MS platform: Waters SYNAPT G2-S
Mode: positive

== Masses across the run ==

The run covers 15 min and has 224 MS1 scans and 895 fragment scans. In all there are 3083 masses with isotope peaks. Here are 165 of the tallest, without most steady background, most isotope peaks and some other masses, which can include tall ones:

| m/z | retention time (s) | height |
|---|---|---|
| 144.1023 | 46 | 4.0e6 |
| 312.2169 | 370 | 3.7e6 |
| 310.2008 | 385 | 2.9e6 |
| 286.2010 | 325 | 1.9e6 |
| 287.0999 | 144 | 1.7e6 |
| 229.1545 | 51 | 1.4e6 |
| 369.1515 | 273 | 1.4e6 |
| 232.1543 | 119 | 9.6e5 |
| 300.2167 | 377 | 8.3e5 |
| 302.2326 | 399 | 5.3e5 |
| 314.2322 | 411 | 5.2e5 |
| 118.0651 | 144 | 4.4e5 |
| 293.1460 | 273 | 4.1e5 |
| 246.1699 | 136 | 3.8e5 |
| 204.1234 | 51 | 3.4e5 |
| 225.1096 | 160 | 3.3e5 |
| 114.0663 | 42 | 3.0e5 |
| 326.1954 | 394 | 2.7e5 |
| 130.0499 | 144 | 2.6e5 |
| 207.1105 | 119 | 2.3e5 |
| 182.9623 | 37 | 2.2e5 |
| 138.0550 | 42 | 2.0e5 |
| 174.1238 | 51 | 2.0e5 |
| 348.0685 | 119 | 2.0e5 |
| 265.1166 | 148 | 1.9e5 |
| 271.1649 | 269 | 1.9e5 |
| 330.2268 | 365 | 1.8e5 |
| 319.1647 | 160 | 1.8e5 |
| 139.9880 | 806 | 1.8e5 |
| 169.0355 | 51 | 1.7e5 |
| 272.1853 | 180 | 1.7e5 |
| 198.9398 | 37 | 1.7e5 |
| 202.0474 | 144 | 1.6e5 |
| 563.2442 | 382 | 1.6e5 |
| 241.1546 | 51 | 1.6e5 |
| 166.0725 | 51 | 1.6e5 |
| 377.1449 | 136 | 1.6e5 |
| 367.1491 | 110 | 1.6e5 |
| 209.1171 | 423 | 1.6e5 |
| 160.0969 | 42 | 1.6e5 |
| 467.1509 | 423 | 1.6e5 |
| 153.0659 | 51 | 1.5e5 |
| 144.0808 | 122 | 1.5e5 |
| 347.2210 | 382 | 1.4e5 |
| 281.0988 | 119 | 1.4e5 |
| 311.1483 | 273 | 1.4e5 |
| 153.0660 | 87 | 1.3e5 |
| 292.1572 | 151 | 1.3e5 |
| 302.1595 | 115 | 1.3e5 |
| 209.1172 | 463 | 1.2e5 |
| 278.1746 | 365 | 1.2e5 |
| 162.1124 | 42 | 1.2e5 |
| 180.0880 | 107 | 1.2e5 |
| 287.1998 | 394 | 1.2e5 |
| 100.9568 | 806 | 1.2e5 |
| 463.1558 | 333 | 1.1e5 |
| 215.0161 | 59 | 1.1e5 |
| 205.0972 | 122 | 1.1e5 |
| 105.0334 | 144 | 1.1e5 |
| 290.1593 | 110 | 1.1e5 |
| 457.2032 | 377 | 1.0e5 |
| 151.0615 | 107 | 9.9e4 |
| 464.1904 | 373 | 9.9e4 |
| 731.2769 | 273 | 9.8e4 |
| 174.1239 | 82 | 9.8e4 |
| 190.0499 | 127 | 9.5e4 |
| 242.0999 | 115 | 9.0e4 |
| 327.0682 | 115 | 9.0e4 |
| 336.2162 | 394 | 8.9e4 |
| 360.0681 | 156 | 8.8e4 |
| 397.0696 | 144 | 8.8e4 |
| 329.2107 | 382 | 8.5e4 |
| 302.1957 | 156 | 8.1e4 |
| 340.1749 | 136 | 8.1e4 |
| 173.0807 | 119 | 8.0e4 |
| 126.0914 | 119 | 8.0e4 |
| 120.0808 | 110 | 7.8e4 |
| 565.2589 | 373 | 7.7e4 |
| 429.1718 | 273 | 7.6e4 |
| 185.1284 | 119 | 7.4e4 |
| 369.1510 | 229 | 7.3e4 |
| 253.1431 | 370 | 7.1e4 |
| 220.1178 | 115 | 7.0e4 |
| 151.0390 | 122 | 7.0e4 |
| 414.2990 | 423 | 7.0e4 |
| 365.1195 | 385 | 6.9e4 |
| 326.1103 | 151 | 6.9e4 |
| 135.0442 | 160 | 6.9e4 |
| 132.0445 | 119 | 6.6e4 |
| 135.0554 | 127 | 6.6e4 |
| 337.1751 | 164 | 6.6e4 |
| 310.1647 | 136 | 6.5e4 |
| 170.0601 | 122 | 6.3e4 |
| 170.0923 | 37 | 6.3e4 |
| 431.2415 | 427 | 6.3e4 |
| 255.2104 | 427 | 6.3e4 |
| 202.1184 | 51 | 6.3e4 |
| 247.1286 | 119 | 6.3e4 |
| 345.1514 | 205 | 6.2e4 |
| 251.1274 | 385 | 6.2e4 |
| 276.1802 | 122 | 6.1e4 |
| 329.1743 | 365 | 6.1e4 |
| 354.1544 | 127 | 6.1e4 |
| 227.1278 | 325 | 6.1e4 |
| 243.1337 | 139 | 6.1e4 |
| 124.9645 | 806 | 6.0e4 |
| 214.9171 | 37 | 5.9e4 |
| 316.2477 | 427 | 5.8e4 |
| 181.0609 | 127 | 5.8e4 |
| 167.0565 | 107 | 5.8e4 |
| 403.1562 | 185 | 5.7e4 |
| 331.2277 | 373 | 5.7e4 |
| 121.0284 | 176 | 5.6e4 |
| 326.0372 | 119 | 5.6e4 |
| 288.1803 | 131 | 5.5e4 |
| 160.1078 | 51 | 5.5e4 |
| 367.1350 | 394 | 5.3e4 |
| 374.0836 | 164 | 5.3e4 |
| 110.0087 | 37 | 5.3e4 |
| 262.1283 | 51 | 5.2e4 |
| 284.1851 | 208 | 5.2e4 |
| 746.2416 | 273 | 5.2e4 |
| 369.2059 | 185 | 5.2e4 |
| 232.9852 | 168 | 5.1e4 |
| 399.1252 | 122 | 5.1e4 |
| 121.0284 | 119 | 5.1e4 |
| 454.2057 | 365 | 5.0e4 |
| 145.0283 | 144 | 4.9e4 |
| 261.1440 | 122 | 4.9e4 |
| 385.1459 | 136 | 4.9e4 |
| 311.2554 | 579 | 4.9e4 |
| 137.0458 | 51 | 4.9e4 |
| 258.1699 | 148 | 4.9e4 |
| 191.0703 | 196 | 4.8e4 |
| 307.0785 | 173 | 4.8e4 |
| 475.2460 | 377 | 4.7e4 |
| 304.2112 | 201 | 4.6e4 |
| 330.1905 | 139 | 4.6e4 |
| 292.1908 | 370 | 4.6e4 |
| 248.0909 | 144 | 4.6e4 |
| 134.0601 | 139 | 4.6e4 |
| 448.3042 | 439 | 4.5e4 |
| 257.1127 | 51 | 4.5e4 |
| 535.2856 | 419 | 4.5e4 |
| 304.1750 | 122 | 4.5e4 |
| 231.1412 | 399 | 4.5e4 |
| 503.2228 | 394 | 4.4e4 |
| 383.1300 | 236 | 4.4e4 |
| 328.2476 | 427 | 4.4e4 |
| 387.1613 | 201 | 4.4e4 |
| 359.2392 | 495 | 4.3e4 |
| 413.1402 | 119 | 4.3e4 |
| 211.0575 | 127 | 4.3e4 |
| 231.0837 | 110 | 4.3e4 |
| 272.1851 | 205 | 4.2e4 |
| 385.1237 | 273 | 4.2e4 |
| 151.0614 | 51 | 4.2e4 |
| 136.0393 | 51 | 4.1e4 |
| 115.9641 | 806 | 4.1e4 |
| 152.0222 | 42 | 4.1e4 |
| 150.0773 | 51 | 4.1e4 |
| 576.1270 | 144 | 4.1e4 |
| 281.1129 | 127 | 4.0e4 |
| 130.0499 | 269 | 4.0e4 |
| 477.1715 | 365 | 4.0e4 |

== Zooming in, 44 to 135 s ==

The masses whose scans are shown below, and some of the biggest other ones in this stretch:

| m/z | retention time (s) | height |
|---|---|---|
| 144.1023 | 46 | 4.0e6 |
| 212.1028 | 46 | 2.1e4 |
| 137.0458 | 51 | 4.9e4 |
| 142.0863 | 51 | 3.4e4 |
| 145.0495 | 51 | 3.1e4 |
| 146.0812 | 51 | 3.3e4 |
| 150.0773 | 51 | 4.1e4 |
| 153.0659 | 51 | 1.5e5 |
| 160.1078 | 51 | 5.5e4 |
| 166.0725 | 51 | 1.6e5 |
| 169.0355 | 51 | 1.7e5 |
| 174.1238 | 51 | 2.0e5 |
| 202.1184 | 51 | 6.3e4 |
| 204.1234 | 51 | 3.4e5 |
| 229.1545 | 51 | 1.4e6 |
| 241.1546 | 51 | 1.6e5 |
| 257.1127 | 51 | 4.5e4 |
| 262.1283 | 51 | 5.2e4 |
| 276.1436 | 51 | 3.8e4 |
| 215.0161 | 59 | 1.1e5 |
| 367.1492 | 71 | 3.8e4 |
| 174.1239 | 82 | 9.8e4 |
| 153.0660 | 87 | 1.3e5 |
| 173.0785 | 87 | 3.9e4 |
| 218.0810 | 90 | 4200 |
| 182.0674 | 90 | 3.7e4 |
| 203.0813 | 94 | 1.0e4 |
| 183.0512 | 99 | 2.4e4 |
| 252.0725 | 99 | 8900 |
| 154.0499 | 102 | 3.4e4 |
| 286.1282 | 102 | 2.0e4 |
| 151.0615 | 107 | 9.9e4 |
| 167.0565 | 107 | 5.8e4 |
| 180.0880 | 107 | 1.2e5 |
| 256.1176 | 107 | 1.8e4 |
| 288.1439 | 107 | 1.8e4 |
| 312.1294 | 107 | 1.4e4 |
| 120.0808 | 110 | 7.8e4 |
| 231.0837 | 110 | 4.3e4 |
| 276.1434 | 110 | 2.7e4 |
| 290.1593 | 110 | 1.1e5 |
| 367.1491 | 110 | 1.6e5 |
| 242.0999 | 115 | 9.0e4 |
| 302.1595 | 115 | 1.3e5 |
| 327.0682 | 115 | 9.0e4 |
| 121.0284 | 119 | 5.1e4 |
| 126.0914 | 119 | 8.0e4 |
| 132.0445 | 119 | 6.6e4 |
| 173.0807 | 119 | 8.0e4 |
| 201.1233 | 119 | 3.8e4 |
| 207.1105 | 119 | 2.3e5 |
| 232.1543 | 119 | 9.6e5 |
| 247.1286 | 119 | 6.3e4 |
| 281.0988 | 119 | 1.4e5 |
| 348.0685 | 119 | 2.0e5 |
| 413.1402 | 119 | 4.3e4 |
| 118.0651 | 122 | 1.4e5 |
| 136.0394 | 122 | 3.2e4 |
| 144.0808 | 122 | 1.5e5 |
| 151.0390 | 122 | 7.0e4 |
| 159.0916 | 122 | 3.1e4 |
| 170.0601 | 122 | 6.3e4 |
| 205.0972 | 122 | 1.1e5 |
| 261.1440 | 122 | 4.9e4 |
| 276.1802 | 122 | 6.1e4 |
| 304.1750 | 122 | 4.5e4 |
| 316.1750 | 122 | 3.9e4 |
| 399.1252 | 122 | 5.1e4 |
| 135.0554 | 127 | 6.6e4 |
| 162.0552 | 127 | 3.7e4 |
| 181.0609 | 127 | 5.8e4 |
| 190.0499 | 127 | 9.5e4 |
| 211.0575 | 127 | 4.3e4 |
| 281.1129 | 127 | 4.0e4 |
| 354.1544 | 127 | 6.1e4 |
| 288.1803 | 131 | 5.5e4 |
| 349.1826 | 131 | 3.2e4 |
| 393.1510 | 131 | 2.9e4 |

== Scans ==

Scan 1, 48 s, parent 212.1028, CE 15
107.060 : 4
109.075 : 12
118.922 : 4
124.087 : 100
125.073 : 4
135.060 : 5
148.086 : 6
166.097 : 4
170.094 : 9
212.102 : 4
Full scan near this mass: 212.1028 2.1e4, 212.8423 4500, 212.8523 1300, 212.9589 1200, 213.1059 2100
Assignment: Ion C9H14N3O3+, likely [M+H]+ of C9H13N3O3; structure open. Estimated probability 0.97. Likely class: Carboxylic acids and derivatives.
Candidates for C9H13N3O3 [M+H]+, with the chance of each: N-Acetyl-1-methyl-histidine, CC(=O)NC(Cc1cn(C)cn1)C(=O)O 0.31; something else 0.69

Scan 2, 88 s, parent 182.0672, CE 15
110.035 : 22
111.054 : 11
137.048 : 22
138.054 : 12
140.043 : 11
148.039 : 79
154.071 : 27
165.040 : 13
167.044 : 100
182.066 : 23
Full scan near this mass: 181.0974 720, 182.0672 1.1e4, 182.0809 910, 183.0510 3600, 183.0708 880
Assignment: Ion C6H8N5O2+, likely [M+H]+ of C6H7N5O2; structure open. Estimated probability 0.83.

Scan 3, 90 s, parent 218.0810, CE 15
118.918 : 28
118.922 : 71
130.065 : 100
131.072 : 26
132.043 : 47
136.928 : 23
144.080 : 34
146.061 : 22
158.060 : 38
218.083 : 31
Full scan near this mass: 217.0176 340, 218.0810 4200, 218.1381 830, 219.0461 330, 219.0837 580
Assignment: Ion formula probably C12H12NO3+. Estimated probability 0.83.

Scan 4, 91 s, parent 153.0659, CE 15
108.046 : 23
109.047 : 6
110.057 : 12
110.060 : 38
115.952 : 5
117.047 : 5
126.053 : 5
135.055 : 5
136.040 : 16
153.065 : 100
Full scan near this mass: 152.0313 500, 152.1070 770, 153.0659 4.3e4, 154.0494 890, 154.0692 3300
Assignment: The ion is C7H9N2O2+. Estimated probability 0.96.

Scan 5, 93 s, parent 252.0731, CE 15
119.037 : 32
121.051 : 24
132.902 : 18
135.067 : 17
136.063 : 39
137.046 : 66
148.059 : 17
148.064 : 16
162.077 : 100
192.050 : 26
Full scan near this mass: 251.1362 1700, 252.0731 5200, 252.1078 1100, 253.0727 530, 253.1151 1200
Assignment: Ion formula probably C9H10N5O4+. Estimated probability 0.54.
Candidates for C9H9N5O4 [M+H]+, with the chance of each: 2-(9H-purin-6-ylamino)butanedioic acid, O=C(O)CC(Nc1ncnc2[nH]cnc12)C(=O)O 0.38; something else 0.62

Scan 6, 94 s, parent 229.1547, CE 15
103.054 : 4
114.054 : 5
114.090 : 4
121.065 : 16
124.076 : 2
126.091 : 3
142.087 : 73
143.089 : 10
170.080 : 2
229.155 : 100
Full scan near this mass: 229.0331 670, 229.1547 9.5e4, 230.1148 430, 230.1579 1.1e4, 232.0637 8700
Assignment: Tentatively Tmap, CC(C(=O)N1CCCC1C(=O)[O-])[N+](C)(C)C (C11H21N2O3, [M]+). Estimated probability 0.64.
Candidates, with the chance of each: Tmap, CC(C(=O)N1CCCC1C(=O)[O-])[N+](C)(C)C as [M]+ 0.64; C[N+](C)(C)CCC(=O)N1CCCC1C(=O)O as [M]+ (in silico) 0.03; something else 0.33

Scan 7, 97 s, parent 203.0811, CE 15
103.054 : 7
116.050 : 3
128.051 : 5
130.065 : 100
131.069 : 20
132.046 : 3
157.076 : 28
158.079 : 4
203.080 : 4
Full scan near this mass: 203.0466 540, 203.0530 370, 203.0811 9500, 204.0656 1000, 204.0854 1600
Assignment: Ion C11H11N2O2+, likely [M+H]+ of C11H10N2O2; structure open. Estimated probability 0.86.
Candidates for C11H10N2O2 [M+H]+, with the chance of each: Imino-tryptophan, N=C(Cc1c[nH]c2ccccc12)C(=O)O 0.09; 2-(1H-1,4-benzodiazepin-3-yl)acetic acid, O=C(O)CC1=CNc2ccccc2C=N1 0.03; something else 0.88

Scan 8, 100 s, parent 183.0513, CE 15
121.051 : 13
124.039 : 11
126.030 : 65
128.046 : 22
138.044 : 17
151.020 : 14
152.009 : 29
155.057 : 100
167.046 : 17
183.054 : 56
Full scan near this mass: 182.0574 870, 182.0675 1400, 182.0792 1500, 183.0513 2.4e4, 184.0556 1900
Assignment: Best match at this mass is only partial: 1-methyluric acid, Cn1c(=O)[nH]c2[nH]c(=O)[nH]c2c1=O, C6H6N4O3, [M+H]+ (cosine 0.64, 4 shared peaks). Candidate ion formulas, none certain: C6H7N4O3+ 0.84. The first would be C6H6N4O3 as [M+H]+. Neutral losses: CO to 155.057, CH5N to 152.009.

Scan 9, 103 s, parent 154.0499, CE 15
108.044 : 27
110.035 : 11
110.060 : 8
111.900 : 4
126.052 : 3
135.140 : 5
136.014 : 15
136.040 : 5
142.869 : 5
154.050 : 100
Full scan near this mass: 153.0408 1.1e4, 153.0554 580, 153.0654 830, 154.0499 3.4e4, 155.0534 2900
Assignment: Ion formula probably C7H8NO3+. Estimated probability 0.85.

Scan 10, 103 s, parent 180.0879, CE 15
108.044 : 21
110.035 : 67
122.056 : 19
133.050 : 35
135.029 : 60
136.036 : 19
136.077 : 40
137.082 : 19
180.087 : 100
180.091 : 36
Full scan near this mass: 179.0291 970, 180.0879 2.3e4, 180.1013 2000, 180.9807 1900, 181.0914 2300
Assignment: Ion formula probably C7H10N5O+. Estimated probability 0.57.
Candidates for C7H9N5O [M+H]+, with the chance of each: CN(C)c1nc2nc[nH]c2c(=O)[nH]1 0.20; 2-amino-9-ethyl-1H-purin-6-one, CCn1cnc2c(=O)[nH]c(N)nc21 0.06; mucronatine, COc1nc(N)c2ncnc-2n1C 0.05; something else 0.69

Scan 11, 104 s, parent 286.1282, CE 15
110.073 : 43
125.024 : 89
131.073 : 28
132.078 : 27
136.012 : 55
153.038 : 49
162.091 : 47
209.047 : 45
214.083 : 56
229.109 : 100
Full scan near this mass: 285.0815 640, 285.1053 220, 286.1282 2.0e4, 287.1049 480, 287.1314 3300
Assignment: Ion C13H20NO6+, likely [M+H]+ of C13H19NO6; structure open. This scan alone may not settle the call. Estimated probability 0.75.
Candidates for C13H19NO6 [M+H]+, with the chance of each: 5-hydroxymethyl-2-furoylcarnitine, C[N+](C)(C)CC(CC(=O)[O-])OC(=O)c1ccc(CO)o1 0.37; something else 0.63

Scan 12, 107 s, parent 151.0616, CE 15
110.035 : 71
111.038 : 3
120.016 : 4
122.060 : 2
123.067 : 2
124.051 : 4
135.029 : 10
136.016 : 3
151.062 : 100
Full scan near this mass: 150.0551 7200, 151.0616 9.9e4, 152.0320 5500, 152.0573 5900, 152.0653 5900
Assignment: The ion is C6H7N4O+. Estimated probability 0.98. Likely class: Imidazopyrimidines. This scan alone may not settle the call.

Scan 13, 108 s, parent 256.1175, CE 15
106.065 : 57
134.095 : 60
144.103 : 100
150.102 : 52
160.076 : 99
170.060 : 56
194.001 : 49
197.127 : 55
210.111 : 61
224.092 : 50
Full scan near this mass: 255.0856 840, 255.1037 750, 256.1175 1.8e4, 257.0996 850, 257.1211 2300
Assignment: Ion formula probably C12H18NO5+.

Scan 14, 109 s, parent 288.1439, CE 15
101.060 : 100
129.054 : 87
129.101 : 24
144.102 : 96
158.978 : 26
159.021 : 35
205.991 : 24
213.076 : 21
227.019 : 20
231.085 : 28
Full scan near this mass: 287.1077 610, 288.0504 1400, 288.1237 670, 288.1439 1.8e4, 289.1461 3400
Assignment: Candidate ion formulas, none certain: C13H22NO6+ 0.38.

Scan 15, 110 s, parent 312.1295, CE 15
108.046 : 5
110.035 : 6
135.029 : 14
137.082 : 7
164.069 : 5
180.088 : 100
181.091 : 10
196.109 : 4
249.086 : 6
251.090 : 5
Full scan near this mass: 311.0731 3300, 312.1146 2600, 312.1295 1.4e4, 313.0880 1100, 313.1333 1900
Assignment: Likely N2,N2-Dimethylguanosine, CN(C)c1nc2c(ncn2C2OC(CO)C(O)C2O)c(=O)[nH]1 or a close isomer (C12H17N5O5, [M+H]+). Estimated probability 0.80. Likely class: Purine nucleosides.
Candidates for C12H17N5O5 [M+H]+, with the chance of each: N2,N2-Dimethylguanosine, CN(C)c1nc2c(ncn2C2OC(CO)C(O)C2O)c(=O)[nH]1 0.45; CN(C)c1nc(=O)[nH]c2c1ncn2C1OC(CO)C(O)C1O 0.04; something else 0.51

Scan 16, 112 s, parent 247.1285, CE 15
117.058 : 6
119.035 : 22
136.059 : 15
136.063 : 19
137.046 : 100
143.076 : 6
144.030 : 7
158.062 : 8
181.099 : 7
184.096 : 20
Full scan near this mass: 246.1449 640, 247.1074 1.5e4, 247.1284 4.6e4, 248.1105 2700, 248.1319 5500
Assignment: Ion formula probably C10H19N2O5+. This scan alone may not settle the call. Estimated probability 0.68.

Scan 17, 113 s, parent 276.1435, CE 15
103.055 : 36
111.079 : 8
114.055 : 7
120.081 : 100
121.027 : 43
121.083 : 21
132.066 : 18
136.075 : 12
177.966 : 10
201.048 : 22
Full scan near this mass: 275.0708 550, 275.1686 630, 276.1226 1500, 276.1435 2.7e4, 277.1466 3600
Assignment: Small ions: 132.066 C5H10NO3+, 120.081 C8H10N+, 103.055 C8H7+. Often a marker: 120.081 (phenylalanine immonium); isomers are possible.

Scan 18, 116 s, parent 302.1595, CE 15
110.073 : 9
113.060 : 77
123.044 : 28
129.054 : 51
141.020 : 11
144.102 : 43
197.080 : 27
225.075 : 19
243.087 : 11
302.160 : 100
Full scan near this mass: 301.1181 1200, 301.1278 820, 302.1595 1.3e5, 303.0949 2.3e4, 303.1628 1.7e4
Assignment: Ion formula probably C14H24NO6+. Estimated probability 0.88.

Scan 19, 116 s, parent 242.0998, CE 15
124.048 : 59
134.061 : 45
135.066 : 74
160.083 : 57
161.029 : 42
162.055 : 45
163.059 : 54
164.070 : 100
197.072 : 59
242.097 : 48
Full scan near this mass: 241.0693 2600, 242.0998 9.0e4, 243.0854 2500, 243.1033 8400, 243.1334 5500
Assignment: The ion is C9H17NNaO5+. This ion alone may not settle the call.

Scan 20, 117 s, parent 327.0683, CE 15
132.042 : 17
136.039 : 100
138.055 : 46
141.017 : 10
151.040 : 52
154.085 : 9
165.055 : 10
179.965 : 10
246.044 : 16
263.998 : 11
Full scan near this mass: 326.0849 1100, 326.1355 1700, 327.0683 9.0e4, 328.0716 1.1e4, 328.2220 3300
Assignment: Unassigned.

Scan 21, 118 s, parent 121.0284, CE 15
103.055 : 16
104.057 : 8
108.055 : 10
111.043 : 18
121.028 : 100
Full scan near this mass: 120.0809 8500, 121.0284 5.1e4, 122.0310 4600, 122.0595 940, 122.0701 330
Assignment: Ion formula probably C7H5O2+. May be an in-source fragment.

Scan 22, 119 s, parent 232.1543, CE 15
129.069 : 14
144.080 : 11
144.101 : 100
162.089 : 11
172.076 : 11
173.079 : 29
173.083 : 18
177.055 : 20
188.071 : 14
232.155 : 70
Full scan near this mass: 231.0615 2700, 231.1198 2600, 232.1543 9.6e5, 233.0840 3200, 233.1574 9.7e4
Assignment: Ion formula probably C11H22NO4+. Estimated probability 0.68.

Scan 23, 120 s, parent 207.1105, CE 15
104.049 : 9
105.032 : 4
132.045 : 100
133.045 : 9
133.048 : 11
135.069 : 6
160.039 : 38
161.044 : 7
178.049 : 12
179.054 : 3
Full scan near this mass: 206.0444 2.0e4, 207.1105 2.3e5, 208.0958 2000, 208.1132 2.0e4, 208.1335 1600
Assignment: The ion is C9H16N2NaO2+. This ion alone may not settle the call. Some main peaks are unassigned, so the spectrum may be mixed.

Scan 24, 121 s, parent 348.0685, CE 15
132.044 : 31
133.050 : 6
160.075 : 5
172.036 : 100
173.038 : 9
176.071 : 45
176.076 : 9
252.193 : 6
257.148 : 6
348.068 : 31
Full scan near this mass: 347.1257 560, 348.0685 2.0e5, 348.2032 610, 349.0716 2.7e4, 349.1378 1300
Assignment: Ion C14H15NNaO8+, likely [M+Na]+ of C14H15NO8; structure open. Estimated probability 0.72. Likely class: Organooxygen compounds. This scan alone may not settle the call.

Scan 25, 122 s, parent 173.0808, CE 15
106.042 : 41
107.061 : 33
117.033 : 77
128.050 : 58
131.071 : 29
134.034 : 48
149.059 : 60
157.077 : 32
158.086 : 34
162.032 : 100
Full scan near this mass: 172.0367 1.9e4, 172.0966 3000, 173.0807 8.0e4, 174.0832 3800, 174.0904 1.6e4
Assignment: Neutral losses: C2H2O to 131.071. Small ions: 128.050 C9H6N+.

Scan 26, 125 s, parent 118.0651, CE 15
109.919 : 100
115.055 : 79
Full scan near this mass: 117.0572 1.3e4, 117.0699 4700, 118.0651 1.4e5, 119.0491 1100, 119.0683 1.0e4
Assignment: Ion formula probably C8H8N+. May be an in-source fragment.

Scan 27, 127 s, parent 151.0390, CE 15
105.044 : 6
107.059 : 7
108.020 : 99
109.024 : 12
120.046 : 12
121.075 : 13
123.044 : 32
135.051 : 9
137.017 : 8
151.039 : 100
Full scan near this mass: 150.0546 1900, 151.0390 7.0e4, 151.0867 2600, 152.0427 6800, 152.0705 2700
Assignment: Ion formula probably C8H7O3+. Estimated probability 0.74.
Candidates for C8H6O3 [M+H]+, with the chance of each: Cc1cc(O)c2c(c1C=O)O2 0.07; 2-acetyl-4-methyl-3-oxabicyclo[3.1.0]hexa-1,4-dien-6-one, CC(=O)c1oc(C)c2c(=O)c12 0.05; 3-acetylcyclohexa-3,5-diene-1,2-dione, CC(=O)C1=CC=CC(=O)C1=O 0.05; something else 0.83

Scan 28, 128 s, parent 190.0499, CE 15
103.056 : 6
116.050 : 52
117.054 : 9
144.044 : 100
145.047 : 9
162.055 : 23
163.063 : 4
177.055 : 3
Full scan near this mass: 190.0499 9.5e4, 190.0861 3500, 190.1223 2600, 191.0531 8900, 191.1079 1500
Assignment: The ion is C10H8NO3+. This scan alone may not settle the call. Estimated probability 0.97.
Candidates for C10H7NO3 [M+H]+, with the chance of each: 3-Indoleglyoxylic acid, O=C(O)C(=O)c1c[nH]c2ccccc12 0.08; Kynurenic acid, O=C(O)c1cc(=O)c2ccccc2[nH]1 0.05; 8-hydroxy-2-quinolinecarboxylic acid, O=C(O)c1ccc2cccc(O)c2n1 0.03; something else 0.84

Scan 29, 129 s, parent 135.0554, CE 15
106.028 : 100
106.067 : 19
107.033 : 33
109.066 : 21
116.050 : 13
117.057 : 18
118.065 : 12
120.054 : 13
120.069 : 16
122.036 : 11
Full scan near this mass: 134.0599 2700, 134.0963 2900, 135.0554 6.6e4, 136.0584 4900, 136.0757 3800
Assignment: Ion formula probably C7H7N2O+.

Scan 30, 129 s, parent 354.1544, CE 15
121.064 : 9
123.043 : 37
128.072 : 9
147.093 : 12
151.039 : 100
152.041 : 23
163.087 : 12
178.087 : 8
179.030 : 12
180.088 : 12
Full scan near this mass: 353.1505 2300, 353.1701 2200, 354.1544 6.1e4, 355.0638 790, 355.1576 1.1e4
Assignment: Ion C17H24NO7+, likely [M+H]+ of C17H23NO7; structure open. This scan alone may not settle the call. Estimated probability 0.81.

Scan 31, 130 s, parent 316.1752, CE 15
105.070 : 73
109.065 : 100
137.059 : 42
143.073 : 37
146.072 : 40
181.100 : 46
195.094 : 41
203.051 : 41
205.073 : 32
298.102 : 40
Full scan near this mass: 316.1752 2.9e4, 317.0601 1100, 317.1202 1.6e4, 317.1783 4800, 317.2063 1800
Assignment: Ion formula probably C15H26NO6+. This scan alone may not settle the call. Some main peaks are unassigned, so the spectrum may be mixed.

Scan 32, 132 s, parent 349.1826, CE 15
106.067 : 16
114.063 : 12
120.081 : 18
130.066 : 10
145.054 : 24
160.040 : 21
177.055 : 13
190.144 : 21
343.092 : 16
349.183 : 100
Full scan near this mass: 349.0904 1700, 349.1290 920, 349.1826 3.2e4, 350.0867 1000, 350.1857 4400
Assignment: Small ions: 130.066 C9H8N+, 120.081 C8H10N+. Often a marker: 130.066 (indole methylene), 120.081 (phenylalanine immonium); isomers are possible.

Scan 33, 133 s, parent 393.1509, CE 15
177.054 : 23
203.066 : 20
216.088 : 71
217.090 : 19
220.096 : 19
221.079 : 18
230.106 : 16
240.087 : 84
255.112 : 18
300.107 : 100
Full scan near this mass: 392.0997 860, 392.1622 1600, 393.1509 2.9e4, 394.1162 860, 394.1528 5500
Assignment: Tentatively COC(=O)NC(C(=O)OC)C(O)Cc1c(C)nc2n(C)c3nc[nH]c3c(=O)n12 (C16H20N6O6, [M+H]+). This scan alone may not settle the call. Estimated probability 0.61.
Candidates for C16H20N6O6 [M+H]+, with the chance of each: COC(=O)NC(C(=O)OC)C(O)Cc1c(C)nc2n(C)c3nc[nH]c3c(=O)n12 0.61; something else 0.39

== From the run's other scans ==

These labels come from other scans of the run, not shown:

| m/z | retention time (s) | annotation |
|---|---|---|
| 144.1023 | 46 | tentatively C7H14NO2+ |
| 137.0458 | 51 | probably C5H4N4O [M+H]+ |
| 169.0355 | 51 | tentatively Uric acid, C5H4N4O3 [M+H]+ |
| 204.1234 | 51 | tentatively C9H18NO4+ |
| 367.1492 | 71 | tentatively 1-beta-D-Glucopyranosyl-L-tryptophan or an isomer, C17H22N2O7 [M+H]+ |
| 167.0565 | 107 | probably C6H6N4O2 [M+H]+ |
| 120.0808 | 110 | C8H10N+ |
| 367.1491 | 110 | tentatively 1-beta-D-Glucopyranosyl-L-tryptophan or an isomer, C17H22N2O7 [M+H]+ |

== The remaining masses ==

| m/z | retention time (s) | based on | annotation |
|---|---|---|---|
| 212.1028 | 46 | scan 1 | probably C9H13N3O3 [M+H]+ |
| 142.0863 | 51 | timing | probably an in-source fragment of the molecule that gives 229.1545 (tentatively Tmap) |
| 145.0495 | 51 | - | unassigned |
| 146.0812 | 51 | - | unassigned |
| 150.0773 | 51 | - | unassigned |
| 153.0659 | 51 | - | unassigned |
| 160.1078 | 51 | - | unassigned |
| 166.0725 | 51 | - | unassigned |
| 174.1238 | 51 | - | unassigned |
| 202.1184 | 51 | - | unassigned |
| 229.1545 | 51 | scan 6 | tentatively Tmap, C11H21N2O3 [M]+ |
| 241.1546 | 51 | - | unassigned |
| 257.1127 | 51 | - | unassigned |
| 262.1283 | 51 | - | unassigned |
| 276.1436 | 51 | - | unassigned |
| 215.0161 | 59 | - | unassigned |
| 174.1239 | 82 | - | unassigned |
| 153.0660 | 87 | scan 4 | C7H9N2O2+ |
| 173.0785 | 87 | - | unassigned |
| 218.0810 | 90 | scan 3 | tentatively C12H12NO3+ |
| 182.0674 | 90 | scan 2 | probably C6H7N5O2 [M+H]+ |
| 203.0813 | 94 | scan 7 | probably C11H10N2O2 [M+H]+ |
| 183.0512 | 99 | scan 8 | unassigned |
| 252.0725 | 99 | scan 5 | tentatively C9H10N5O4+ |
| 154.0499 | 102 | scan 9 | tentatively C7H8NO3+ |
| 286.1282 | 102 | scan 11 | probably C13H19NO6 [M+H]+ |
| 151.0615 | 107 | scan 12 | probably C6H7N4O+ |
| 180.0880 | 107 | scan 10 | tentatively C7H10N5O+ |
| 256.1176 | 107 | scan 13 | tentatively C12H18NO5+ |
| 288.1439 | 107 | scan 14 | unassigned |
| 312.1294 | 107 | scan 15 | likely N2,N2-Dimethylguanosine or an isomer, C12H17N5O5 [M+H]+ |
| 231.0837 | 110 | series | likely a PEG-type polymer or detergent, one of a series with steps of C2H4O |
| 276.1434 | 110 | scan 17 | unassigned |
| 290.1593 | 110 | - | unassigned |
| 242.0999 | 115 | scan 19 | probably C9H17NNaO5+ |
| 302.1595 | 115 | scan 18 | tentatively C14H24NO6+ |
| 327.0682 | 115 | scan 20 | unassigned |
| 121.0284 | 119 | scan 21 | tentatively C7H5O2+ |
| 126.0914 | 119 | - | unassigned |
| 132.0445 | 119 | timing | probably an in-source fragment of the molecule that gives 348.0685 (C14H15NO8) |
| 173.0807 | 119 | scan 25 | unassigned |
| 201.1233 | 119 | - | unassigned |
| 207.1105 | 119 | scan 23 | probably C9H16N2NaO2+ (the spectrum may be mixed) |
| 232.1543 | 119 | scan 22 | tentatively C11H22NO4+ |
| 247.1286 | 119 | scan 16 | tentatively C10H19N2O5+ |
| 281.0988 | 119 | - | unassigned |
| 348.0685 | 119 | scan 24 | probably C14H15NO8 [M+Na]+ |
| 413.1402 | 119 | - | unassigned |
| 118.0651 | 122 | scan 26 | tentatively C8H8N+ |
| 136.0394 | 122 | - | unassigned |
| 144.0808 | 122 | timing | probably an in-source fragment of the molecule that gives 232.1543 (tentatively C11H22NO4+) |
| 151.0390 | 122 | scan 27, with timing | C8H7O3+, probably an in-source fragment of the molecule that gives 354.1544 (C17H23NO7) |
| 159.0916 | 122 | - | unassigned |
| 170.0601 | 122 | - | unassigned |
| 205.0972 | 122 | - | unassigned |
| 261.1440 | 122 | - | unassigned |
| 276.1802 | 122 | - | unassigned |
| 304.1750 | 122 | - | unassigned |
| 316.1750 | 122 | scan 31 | tentatively C15H26NO6+ (the spectrum may be mixed) |
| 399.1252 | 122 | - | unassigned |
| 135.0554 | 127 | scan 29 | tentatively C7H7N2O+ |
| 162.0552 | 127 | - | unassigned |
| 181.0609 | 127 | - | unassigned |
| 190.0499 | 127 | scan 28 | probably C10H8NO3+ |
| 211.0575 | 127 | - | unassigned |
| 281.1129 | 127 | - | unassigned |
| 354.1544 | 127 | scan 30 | probably C17H23NO7 [M+H]+ |
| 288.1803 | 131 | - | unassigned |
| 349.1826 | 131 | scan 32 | unassigned |
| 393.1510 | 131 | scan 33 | tentatively COC(=O)NC(C(=O)OC)C(O)Cc1c(C)nc2n(C)c3nc[nH]c3c(=O)n12, C16H20N6O6 [M+H]+ |

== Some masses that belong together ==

- At 51 s, 2 masses probably come from one molecule, tentatively Tmap (C11H21N2O3): 229.1545 [M]+ and 142.0863 fragment.
- At 119 s, 2 masses probably come from one molecule, C14H15NO8: 348.0685 [M+Na]+ and 132.0445 fragment.
- At 127 s, 2 masses probably come from one molecule, C17H23NO7: 354.1544 [M+H]+ and 151.0390 fragment.